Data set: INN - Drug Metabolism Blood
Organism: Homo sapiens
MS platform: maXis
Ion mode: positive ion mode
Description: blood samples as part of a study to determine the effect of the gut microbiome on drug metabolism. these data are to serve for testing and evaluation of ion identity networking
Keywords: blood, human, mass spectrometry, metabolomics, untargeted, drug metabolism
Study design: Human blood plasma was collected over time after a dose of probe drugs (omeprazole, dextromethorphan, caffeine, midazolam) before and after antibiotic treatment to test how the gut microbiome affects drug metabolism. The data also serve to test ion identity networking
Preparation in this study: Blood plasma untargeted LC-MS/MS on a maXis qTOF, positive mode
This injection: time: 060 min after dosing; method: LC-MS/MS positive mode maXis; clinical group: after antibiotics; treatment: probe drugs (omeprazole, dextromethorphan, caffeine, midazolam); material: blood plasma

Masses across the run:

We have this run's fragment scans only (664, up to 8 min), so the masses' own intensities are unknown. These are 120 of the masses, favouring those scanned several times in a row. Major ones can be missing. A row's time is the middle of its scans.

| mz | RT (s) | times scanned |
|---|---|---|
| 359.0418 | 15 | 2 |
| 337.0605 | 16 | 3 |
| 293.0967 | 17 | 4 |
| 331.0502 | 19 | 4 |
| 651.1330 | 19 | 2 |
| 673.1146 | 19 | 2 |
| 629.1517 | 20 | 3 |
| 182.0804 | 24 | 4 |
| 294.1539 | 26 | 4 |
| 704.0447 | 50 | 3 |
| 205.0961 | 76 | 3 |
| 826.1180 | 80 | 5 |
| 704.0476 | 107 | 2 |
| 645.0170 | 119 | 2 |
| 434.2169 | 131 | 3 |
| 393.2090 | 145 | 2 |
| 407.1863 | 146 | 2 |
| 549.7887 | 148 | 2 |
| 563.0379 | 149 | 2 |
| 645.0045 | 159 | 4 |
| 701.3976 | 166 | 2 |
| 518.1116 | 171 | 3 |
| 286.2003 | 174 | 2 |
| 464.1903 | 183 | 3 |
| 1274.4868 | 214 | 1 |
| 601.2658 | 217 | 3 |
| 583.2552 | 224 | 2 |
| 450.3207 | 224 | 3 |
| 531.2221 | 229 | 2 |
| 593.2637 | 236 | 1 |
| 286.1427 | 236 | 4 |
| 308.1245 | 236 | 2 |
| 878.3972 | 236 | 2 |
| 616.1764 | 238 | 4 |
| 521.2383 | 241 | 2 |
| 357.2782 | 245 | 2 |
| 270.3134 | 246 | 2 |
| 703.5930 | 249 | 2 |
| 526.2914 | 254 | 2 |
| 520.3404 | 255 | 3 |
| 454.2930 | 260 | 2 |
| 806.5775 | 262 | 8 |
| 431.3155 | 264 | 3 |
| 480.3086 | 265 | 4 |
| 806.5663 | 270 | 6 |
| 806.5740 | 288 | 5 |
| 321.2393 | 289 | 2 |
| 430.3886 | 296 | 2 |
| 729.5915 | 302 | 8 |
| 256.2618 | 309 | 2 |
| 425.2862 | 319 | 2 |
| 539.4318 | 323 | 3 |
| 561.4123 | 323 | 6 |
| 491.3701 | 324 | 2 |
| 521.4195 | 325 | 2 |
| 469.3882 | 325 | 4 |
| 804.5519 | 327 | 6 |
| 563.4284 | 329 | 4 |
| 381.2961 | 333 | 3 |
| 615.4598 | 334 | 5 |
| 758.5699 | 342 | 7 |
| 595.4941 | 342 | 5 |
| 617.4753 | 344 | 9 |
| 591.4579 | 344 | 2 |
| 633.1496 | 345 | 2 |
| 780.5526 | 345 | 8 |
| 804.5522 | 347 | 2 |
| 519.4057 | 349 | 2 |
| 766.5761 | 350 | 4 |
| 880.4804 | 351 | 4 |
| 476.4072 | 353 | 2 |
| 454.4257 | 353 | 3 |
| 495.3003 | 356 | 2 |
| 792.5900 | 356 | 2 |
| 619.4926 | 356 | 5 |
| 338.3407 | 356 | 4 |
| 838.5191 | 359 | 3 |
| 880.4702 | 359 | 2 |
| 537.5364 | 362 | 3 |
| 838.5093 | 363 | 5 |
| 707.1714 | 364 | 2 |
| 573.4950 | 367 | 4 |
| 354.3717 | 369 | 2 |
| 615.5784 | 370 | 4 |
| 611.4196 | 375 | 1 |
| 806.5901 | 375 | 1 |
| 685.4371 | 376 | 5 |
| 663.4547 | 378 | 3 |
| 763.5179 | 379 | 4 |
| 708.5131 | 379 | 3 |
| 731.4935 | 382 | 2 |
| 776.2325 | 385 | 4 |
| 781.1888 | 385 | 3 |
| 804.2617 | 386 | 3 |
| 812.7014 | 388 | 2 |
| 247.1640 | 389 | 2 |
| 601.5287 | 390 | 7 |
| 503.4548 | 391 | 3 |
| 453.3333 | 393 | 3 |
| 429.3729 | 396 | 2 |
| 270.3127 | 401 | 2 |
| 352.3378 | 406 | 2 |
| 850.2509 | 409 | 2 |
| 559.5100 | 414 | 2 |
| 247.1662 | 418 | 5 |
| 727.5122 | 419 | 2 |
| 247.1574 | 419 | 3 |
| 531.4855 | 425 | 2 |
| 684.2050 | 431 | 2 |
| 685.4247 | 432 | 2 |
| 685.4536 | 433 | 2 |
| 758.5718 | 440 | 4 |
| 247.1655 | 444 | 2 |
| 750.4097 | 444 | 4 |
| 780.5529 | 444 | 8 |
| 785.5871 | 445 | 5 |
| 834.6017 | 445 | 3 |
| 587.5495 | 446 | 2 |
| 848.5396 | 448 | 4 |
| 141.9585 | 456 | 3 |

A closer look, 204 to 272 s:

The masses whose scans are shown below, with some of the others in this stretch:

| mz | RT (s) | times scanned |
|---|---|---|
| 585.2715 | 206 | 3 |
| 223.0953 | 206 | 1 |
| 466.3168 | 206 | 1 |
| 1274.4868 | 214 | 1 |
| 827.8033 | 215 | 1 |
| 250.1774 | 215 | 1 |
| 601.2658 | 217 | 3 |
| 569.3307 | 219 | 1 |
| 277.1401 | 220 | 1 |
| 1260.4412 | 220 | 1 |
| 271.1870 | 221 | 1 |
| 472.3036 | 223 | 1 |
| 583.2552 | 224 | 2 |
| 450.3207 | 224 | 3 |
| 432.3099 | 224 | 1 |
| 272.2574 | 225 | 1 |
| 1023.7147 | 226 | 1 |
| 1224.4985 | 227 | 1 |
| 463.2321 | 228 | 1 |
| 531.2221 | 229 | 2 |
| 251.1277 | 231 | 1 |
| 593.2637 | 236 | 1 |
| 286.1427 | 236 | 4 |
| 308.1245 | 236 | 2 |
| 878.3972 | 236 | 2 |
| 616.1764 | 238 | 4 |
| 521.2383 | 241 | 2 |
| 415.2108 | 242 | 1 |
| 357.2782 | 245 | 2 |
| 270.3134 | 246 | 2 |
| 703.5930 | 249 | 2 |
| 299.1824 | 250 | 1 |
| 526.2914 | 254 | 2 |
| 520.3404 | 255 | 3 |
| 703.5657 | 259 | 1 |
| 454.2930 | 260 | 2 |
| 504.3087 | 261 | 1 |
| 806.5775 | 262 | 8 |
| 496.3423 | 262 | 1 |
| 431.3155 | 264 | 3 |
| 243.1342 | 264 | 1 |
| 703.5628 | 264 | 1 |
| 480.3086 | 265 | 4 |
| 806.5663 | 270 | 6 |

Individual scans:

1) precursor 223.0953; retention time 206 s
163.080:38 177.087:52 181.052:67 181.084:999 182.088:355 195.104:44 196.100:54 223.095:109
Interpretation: Ion C12H15O4+, likely [M+H]+ of C12H14O4; structure open. This scan alone may not settle the call.
Assigned peaks:
- 181.084: C10H13O3+ (C2H2O lost)
- 223.095: C12H15O4+ (precursor)

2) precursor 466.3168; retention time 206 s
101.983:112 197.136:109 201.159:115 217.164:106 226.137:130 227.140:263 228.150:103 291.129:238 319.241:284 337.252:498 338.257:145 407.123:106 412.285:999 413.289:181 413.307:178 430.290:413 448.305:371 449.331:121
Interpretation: [M+H]+ of C26H43NO6; a weak lead is glycocholic acid, CC(CCC(=O)NCC(=O)O)C1CCC2C3C(O)CC4CC(O)CCC4(C)C3CC(O)C12C or something close to it.
Assigned peaks:
- 101.983: C2NO4+
- 319.241: C24H31+
- 337.252: C24H33O+
- 412.285: C26H38NO3+ (3 H2O lost)
- 448.305: C26H42NO5+ (H2O lost)

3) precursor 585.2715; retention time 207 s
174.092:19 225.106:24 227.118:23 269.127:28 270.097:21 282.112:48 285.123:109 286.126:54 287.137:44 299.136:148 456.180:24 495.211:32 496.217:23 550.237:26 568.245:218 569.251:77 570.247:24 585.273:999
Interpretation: Tentative composition C33H37N4O6+.
Possible structures for C33H36N4O6 [M+H]+ (probability):
- 0.11 C=CC1=C(C)C(=O)NC1=Cc1[nH]c(Cc2[nH]c(C=C3NC(=O)C(C)=C3C=C)c(C)c2CCC(=O)O)c(CCC(=O)O)c1C
- 0.06 C=Cc1c(Cc2[nH]c(C=c3[nH]c(O)c(CCC(=O)O)c3=C)c(C)c2C=C)[nH]c(C=c2[nH]c(O)c(CCC(=O)O)c2=C)c1C
- 0.05 C=Cc1c(O)[nH]c(=Cc2[nH]c(Cc3[nH]c(C=c4[nH]c(O)c(C=C)c4=C)c(C)c3CCC(=O)O)c(CCC(=O)O)c2C)c1=C
- 0.78 other
Assigned peaks:
- 174.092: C11H12NO+
- 225.106: C7H17N2O6+
- 227.118: C14H15N2O+
- 270.097: C12H16NO6+
- 285.123: C16H17N2O3+
- 456.180: C28H26NO5+
- 496.217: C31H30NO5+ (C2H7N3O lost)
- 550.237: C33H32N3O5+ (H2O + NH3 lost)
- 568.245: C33H34N3O6+ (NH3 lost)
- 585.273: C33H37N4O6+ (precursor)

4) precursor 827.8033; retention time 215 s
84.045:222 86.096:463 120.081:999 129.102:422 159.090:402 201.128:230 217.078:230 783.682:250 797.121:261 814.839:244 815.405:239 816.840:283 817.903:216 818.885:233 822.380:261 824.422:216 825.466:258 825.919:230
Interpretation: Small ions: 86.096 C5H12N+, 84.045 C4H6NO+. Possible markers: 86.096 (leucine or isoleucine immonium), 84.045 (glutamate or glutamine fragment). No formula scored well. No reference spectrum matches.

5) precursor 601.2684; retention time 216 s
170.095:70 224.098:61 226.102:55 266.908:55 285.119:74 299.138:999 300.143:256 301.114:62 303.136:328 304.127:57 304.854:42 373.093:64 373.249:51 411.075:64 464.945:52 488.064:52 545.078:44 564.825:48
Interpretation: Tentative composition C33H37N4O7+. This scan alone may not settle the call.
Assigned peaks:
- 170.095: C12H12N+
- 226.102: C6H16N3O6+
- 285.119: C11H17N4O5+
- 301.114: C11H17N4O6+
- 373.093: C20H13N4O4+

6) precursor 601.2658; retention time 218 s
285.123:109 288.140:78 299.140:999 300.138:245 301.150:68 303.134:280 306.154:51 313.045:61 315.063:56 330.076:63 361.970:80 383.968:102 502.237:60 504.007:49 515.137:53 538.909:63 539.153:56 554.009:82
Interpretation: Tentative composition C33H37N4O7+. This scan alone may not settle the call.
Assigned peaks:
- 288.140: C20H18NO+
- 300.138: C21H18NO+
- 301.150: C12H21N4O5+
- 303.134: C16H19N2O4+
- 306.154: C13H24NO7+
- 313.045: C15H9N2O6+
- 502.237: C29H32N3O5+ (C4H5NO2 lost)

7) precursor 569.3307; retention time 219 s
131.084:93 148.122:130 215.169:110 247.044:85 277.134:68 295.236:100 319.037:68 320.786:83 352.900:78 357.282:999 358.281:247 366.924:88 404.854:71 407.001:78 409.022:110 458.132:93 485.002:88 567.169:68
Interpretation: Tentative composition C30H49O10+.
Possible structures for C30H48O10 [M+H]+ (probability):
- 0.13 hyodeoxycholate 6-O-(beta-glucuronate), CC(CCC(=O)O)C1CCC2C3CC(OC4OC(C(=O)O)C(O)C(O)C4O)C4CC(O)CCC4(C)C3CCC12C
- 0.03 CC(CCC(=O)O)C1CCC2C3C(O)CC4CC(OC5OC(C(=O)O)C(O)C(O)C5O)CCC4(C)C3CCC12C
- 0.84 other
Assigned peaks:
- 131.084: C10H11+
- 247.044: C9H11O8+
- 357.282: C24H37O2+

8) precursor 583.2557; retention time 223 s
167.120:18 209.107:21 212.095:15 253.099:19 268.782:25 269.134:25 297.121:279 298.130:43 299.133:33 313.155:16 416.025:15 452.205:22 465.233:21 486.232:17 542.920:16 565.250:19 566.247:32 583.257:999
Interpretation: Tentative composition C33H35N4O6+.
Possible structures for C33H34N4O6 [M+H]+ (probability):
- 0.21 C=CC1=C(C)C(=O)NC1=Cc1[nH]c(Cc2[nH]c3c(c2CCC(=O)O)C(C)C2=C(C=C)C(=O)NC2=C3)c(CCC(=O)O)c1C
- 0.03 COc1cn2c(c(Cc3c4n(cc(OC)c3=O)-c3c(ccnc3CC(C)C)C4O)c1=O)C(=O)c1ccnc(CC(C)C)c1-2 (in silico)
- 0.76 other
Assigned peaks:
- 209.107: C14H13N2+
- 269.134: C21H17+
- 298.130: C14H20NO6+
- 299.133: C12H19N4O5+
- 452.205: C26H30NO6+
- 486.232: C30H32NO5+ (C3H3N3O lost)
- 565.250: C33H33N4O5+ (H2O lost)
- 583.257: C33H35N4O6+ (precursor)

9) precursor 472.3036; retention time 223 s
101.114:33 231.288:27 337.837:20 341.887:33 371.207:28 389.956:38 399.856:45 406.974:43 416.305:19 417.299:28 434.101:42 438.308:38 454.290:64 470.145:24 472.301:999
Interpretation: Ion formula C26H43NNaO5+; adduct and structure open. Another ion of the same compound would help confirm this.

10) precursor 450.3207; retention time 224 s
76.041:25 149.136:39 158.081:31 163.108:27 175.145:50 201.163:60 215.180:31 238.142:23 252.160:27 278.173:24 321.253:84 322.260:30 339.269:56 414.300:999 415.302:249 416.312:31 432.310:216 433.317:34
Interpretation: C26H43NO5, [M+H]+: Glycoursodeoxycholic acid or an isomer (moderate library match). CC(CCC(=O)NCC(=O)O)C1CCC2C3C(O)CC4CC(O)CCC4(C)C3CCC12C The spectrum does not separate it from Glycohyodeoxycholic acid (CC(CCC(=O)NCC(=O)O)C1CCC2C3CC(O)C4CC(O)CCC4(C)C3CCC12C).
Assigned peaks:
- 76.041: C2H6NO2+
- 158.081: C7H12NO3+
- 201.163: C15H21+
- 215.180: C16H23+
- 238.142: C13H20NO3+
- 339.269: C24H35O+
- 414.300: C26H40NO3+ (2 H2O lost)
- 432.310: C26H42NO4+ (H2O lost)

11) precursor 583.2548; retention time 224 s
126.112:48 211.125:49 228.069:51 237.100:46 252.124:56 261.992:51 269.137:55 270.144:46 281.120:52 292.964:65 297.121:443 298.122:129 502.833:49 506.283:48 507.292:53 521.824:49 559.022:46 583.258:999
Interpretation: Tentative composition C33H35N4O6+.
Possible structures for C33H34N4O6 [M+H]+ (probability):
- 0.07 C=Cc1c(C=C2NC(=O)C(CCC(=O)O)=C2C)[nH]c(C=c2[nH]c(=CC3=NC(=O)C(CCC(=O)O)=C3C)c(C)c2C=C)c1C
- 0.04 C=CC1=C(C)C(=O)NC1=Cc1[nH]c(Cc2[nH]c3c(c2CCC(=O)O)C(C)C2=C(C=C)C(=O)NC2=C3)c(CCC(=O)O)c1C
- 0.89 other
Assigned peaks:
- 211.125: C14H15N2+
- 252.124: C13H18NO4+
- 270.144: C12H20N3O4+
- 583.258: C33H35N4O6+ (precursor)

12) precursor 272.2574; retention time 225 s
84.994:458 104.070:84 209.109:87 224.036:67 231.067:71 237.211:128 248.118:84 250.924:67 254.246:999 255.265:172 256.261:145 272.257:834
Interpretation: Tentative composition C16H34NO2+.
Possible structures for C16H33NO2 [M+H]+ (probability):
- 0.13 3-dehydrohexadecasphinganine, CCCCCCCCCCCCCC(=O)C(N)CO
- 0.87 other
Assigned peaks:
- 104.070: C4H10NO2+
- 254.246: C16H32NO+ (H2O lost)
- 272.257: C16H34NO2+ (precursor)

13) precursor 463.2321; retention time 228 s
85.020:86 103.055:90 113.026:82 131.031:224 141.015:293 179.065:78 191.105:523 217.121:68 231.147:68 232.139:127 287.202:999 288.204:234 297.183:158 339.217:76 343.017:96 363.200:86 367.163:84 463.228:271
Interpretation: Tentative composition C25H35O8+. This scan alone may not settle the call.
Assigned peaks:
- 103.055: C8H7+
- 191.105: C12H15O2+
- 217.121: C14H17O2+
- 287.202: C19H27O2+
- 297.183: C20H25O2+
- 339.217: C19H31O5+
- 363.200: C17H31O8+
- 463.228: C25H35O8+ (precursor)

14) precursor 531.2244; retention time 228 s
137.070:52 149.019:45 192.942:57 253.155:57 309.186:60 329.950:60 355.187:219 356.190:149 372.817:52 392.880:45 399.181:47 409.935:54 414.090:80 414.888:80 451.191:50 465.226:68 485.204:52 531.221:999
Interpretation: Ion formula C26H36NaO10+; adduct and structure open. This scan alone may not settle the call.

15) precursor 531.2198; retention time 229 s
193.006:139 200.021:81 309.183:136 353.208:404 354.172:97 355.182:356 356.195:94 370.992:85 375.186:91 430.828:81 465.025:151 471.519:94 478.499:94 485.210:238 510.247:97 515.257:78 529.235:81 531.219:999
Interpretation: Tentative composition C26H36NaO10+. This scan alone may not settle the call.

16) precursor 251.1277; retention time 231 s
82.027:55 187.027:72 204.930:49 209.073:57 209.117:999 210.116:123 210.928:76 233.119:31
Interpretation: Tentative composition C14H19O4+.
Assigned peaks:
- 209.117: C12H17O3+ (C2H2O lost)

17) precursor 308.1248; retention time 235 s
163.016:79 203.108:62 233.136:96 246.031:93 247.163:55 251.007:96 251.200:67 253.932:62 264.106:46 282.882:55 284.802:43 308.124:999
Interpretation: Ion formula C17H19NNaO3+; adduct and structure open. Another ion of the same compound would help confirm this.

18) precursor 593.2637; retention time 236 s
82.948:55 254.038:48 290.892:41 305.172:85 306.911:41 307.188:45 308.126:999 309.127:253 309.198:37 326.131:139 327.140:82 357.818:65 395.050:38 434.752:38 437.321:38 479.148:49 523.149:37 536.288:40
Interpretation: Tentative composition C36H37N2O6+. This scan alone may not settle the call.
Assigned peaks:
- 327.140: C23H19O2+
- 479.148: C30H23O6+

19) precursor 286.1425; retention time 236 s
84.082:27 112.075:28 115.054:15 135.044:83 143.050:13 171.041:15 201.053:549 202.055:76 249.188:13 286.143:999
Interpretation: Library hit: Piperine; C17H19NO3; [M+H]+; O=C(C=CC=Cc1ccc2c(c1)OCO2)N1CCCCC1.
Assigned peaks:
- 84.082: C5H10N+ tetrahydropyridinium (piperidine type)
- 112.075: C6H10NO+
- 115.054: C9H7+
- 135.044: C8H7O2+
- 143.050: C10H7O+
- 201.053: C12H9O3+ (C5H11N lost)
- 286.143: C17H20NO3+ (precursor)

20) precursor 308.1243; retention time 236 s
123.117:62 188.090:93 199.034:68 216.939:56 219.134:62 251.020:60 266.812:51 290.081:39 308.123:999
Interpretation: Appears at about the same time as scan 19, and together they fit one molecule, C17H19NO3, as [M+H]+ there and [M+Na]+ here. The ion is then C17H19NNaO3+.

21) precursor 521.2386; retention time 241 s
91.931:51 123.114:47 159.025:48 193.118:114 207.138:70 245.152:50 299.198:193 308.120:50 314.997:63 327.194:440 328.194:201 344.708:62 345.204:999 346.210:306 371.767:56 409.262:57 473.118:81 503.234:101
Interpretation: Ion C27H37O10+, likely [M+H]+ of C27H36O10; structure open.
Possible structures for C27H36O10 [M+H]+ (probability):
- 0.19 CCCCCc1cc(O)c2c(c1)OC(C)(C)C1CCC(C(=O)OC3OC(C(=O)O)C(O)C(O)C3O)=CC21
- 0.81 other
Assigned peaks:
- 207.138: C13H19O2+
- 245.152: C16H21O2+
- 299.198: C20H27O2+
- 327.194: C21H27O3+
- 345.204: C21H29O4+
- 503.234: C27H35O9+ (H2O lost)

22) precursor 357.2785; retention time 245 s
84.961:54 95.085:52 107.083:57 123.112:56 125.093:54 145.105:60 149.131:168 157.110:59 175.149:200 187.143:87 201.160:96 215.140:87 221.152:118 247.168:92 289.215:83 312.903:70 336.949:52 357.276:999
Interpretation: Tentative composition C24H37O2+.

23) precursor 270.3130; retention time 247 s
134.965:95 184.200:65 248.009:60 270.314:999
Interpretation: Tentative composition C18H40N+. This scan alone may not settle the call.

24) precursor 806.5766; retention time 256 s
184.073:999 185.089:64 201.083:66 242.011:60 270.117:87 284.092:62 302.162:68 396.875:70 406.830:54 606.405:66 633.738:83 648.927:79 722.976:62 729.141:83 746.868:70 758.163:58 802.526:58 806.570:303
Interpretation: Tentatively the lipid PC 38:6 (C46H80NO8P, [M+H]+). This scan alone may not settle the call.
Assigned peaks:
- 184.073: C5H15NO4P+
- 806.570: C46H81NO8P+ (precursor)

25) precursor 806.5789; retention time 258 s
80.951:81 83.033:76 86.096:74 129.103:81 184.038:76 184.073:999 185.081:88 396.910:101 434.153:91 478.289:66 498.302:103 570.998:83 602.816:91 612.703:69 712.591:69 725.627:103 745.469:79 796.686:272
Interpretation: Tentatively the lipid PC 38:6 (C46H80NO8P, [M+H]+). This scan alone may not settle the call.
Assigned peaks:
- 86.096: C5H12N+
- 184.073: C5H15NO4P+
- 185.081: C9H13O4+
- 478.289: C23H45NO7P+
- 712.591: C45H78NO5+ (CH3O3P lost)

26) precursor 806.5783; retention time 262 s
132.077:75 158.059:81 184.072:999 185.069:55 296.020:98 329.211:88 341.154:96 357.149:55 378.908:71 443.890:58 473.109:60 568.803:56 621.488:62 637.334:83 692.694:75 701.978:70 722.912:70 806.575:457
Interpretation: Tentatively the lipid PC 38:6 (C46H80NO8P, [M+H]+). This scan alone may not settle the call.
Assigned peaks:
- 184.072: C5H15NO4P+
- 806.575: C46H81NO8P+ (precursor)

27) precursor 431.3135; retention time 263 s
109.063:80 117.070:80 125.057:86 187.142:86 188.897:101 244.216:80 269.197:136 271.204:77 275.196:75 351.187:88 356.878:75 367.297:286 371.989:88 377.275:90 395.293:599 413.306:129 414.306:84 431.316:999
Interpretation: Ion formula C27H43O4+; adduct and structure open. This scan alone may not settle the call.

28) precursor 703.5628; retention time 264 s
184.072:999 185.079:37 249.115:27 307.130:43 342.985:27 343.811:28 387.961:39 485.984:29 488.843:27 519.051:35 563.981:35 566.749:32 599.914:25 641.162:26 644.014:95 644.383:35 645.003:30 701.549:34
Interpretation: Formula candidates: C40H80O7P+ 0.25. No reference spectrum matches.

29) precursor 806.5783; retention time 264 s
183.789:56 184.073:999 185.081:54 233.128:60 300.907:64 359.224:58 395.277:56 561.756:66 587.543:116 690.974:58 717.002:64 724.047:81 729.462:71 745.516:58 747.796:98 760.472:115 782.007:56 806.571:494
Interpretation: Tentatively the lipid PC 38:6 (C46H80NO8P, [M+H]+). This scan alone may not settle the call.
Assigned peaks:
- 184.073: C5H15NO4P+
- 185.081: C9H13O4+
- 233.128: C11H22O3P+
- 587.543: C39H71O3+
- 745.516: C44H74O7P+ (C2H7NO lost)
- 806.571: C46H81NO8P+ (precursor)

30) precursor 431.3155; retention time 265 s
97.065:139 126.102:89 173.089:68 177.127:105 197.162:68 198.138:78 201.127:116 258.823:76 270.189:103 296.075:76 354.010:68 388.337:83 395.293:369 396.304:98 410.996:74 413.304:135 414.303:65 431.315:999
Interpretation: Tentative composition C27H43O4+.

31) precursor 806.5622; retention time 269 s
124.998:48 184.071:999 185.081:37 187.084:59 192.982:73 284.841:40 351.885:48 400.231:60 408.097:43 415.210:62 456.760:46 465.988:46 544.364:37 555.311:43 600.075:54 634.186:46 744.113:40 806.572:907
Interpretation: Ion C46H81NO8P+, likely [M+H]+ of C46H80NO8P; structure open.
Assigned peaks:
- 184.071: C5H15NO4P+
- 555.311: C29H48O8P+
- 806.572: C46H81NO8P+ (precursor)

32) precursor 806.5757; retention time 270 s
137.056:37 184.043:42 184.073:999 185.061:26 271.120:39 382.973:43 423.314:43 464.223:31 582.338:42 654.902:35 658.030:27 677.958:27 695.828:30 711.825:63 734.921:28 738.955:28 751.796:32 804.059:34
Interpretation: Tentatively the lipid PC 38:6 (C46H80NO8P, [M+H]+). This scan alone may not settle the call.
Assigned peaks:
- 184.073: C5H15NO4P+

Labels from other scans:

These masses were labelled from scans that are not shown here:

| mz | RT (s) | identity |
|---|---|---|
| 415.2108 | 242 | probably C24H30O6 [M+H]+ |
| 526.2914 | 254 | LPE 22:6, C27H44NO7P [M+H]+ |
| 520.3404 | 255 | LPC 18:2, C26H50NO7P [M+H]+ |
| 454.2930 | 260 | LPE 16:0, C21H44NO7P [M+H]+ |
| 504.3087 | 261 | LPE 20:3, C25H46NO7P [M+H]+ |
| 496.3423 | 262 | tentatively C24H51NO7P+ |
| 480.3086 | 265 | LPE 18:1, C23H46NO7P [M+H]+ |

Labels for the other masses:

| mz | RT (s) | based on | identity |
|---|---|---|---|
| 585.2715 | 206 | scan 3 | tentatively C33H37N4O6+ |
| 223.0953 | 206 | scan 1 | probably C12H14O4 [M+H]+ |
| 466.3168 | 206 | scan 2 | tentatively glycocholic acid or an isomer, C26H43NO6 [M+H]+ |
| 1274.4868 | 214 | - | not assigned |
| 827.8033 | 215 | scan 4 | not assigned |
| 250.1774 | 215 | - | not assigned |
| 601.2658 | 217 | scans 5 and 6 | tentatively C33H37N4O7+ |
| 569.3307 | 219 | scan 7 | tentatively C30H49O10+ |
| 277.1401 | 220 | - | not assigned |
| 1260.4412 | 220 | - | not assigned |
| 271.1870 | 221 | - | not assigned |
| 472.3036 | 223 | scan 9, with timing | probably [M+Na]+ of the molecule that gives 450.3207 (tentatively Glycoursodeoxycholic acid or an isomer) |
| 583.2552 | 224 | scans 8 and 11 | tentatively C33H35N4O6+ |
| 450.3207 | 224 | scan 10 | tentatively Glycoursodeoxycholic acid or an isomer, C26H43NO5 [M+H]+ |
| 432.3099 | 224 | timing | probably [M+H-H2O]+ of the molecule that gives 450.3207 (tentatively Glycoursodeoxycholic acid or an isomer) |
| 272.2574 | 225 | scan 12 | tentatively C16H34NO2+ |
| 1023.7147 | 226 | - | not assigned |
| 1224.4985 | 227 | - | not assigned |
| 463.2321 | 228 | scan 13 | tentatively C25H35O8+ |
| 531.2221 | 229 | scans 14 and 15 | probably C26H36NaO10+ |
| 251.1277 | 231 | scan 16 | tentatively C14H19O4+ |
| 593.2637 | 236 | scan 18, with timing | tentatively C36H37N2O6+, though it may just be [2M+Na]+ of the molecule that gives 286.1427 (putatively Piperine) |
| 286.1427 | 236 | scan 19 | putatively Piperine, C17H19NO3 [M+H]+ |
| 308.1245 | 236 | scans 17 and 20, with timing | probably [M+Na]+ of the molecule that gives 286.1427 (putatively Piperine) |
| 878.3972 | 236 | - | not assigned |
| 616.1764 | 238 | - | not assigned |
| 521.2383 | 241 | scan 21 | probably C27H36O10 [M+H]+ |
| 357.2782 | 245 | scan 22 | tentatively C24H37O2+ |
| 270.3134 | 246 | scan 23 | tentatively C18H40N+ |
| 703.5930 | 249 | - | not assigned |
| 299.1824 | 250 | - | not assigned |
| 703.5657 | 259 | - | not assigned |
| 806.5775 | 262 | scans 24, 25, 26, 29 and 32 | tentatively PC 38:6, C46H80NO8P [M+H]+ |
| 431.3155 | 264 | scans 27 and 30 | probably C27H43O4+ |
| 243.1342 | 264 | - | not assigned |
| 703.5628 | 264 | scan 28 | not assigned |
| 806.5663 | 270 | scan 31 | probably C46H80NO8P [M+H]+ |

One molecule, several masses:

- At 224 s, 3 masses probably come from one molecule, tentatively Glycoursodeoxycholic acid or an isomer (C26H43NO5): 450.3207 [M+H]+, 472.3036 [M+Na]+ and 432.3099 [M+H-H2O]+.
- At 236 s, 2 masses probably come from one molecule, putatively Piperine (C17H19NO3): 286.1427 [M+H]+ and 308.1245 [M+Na]+.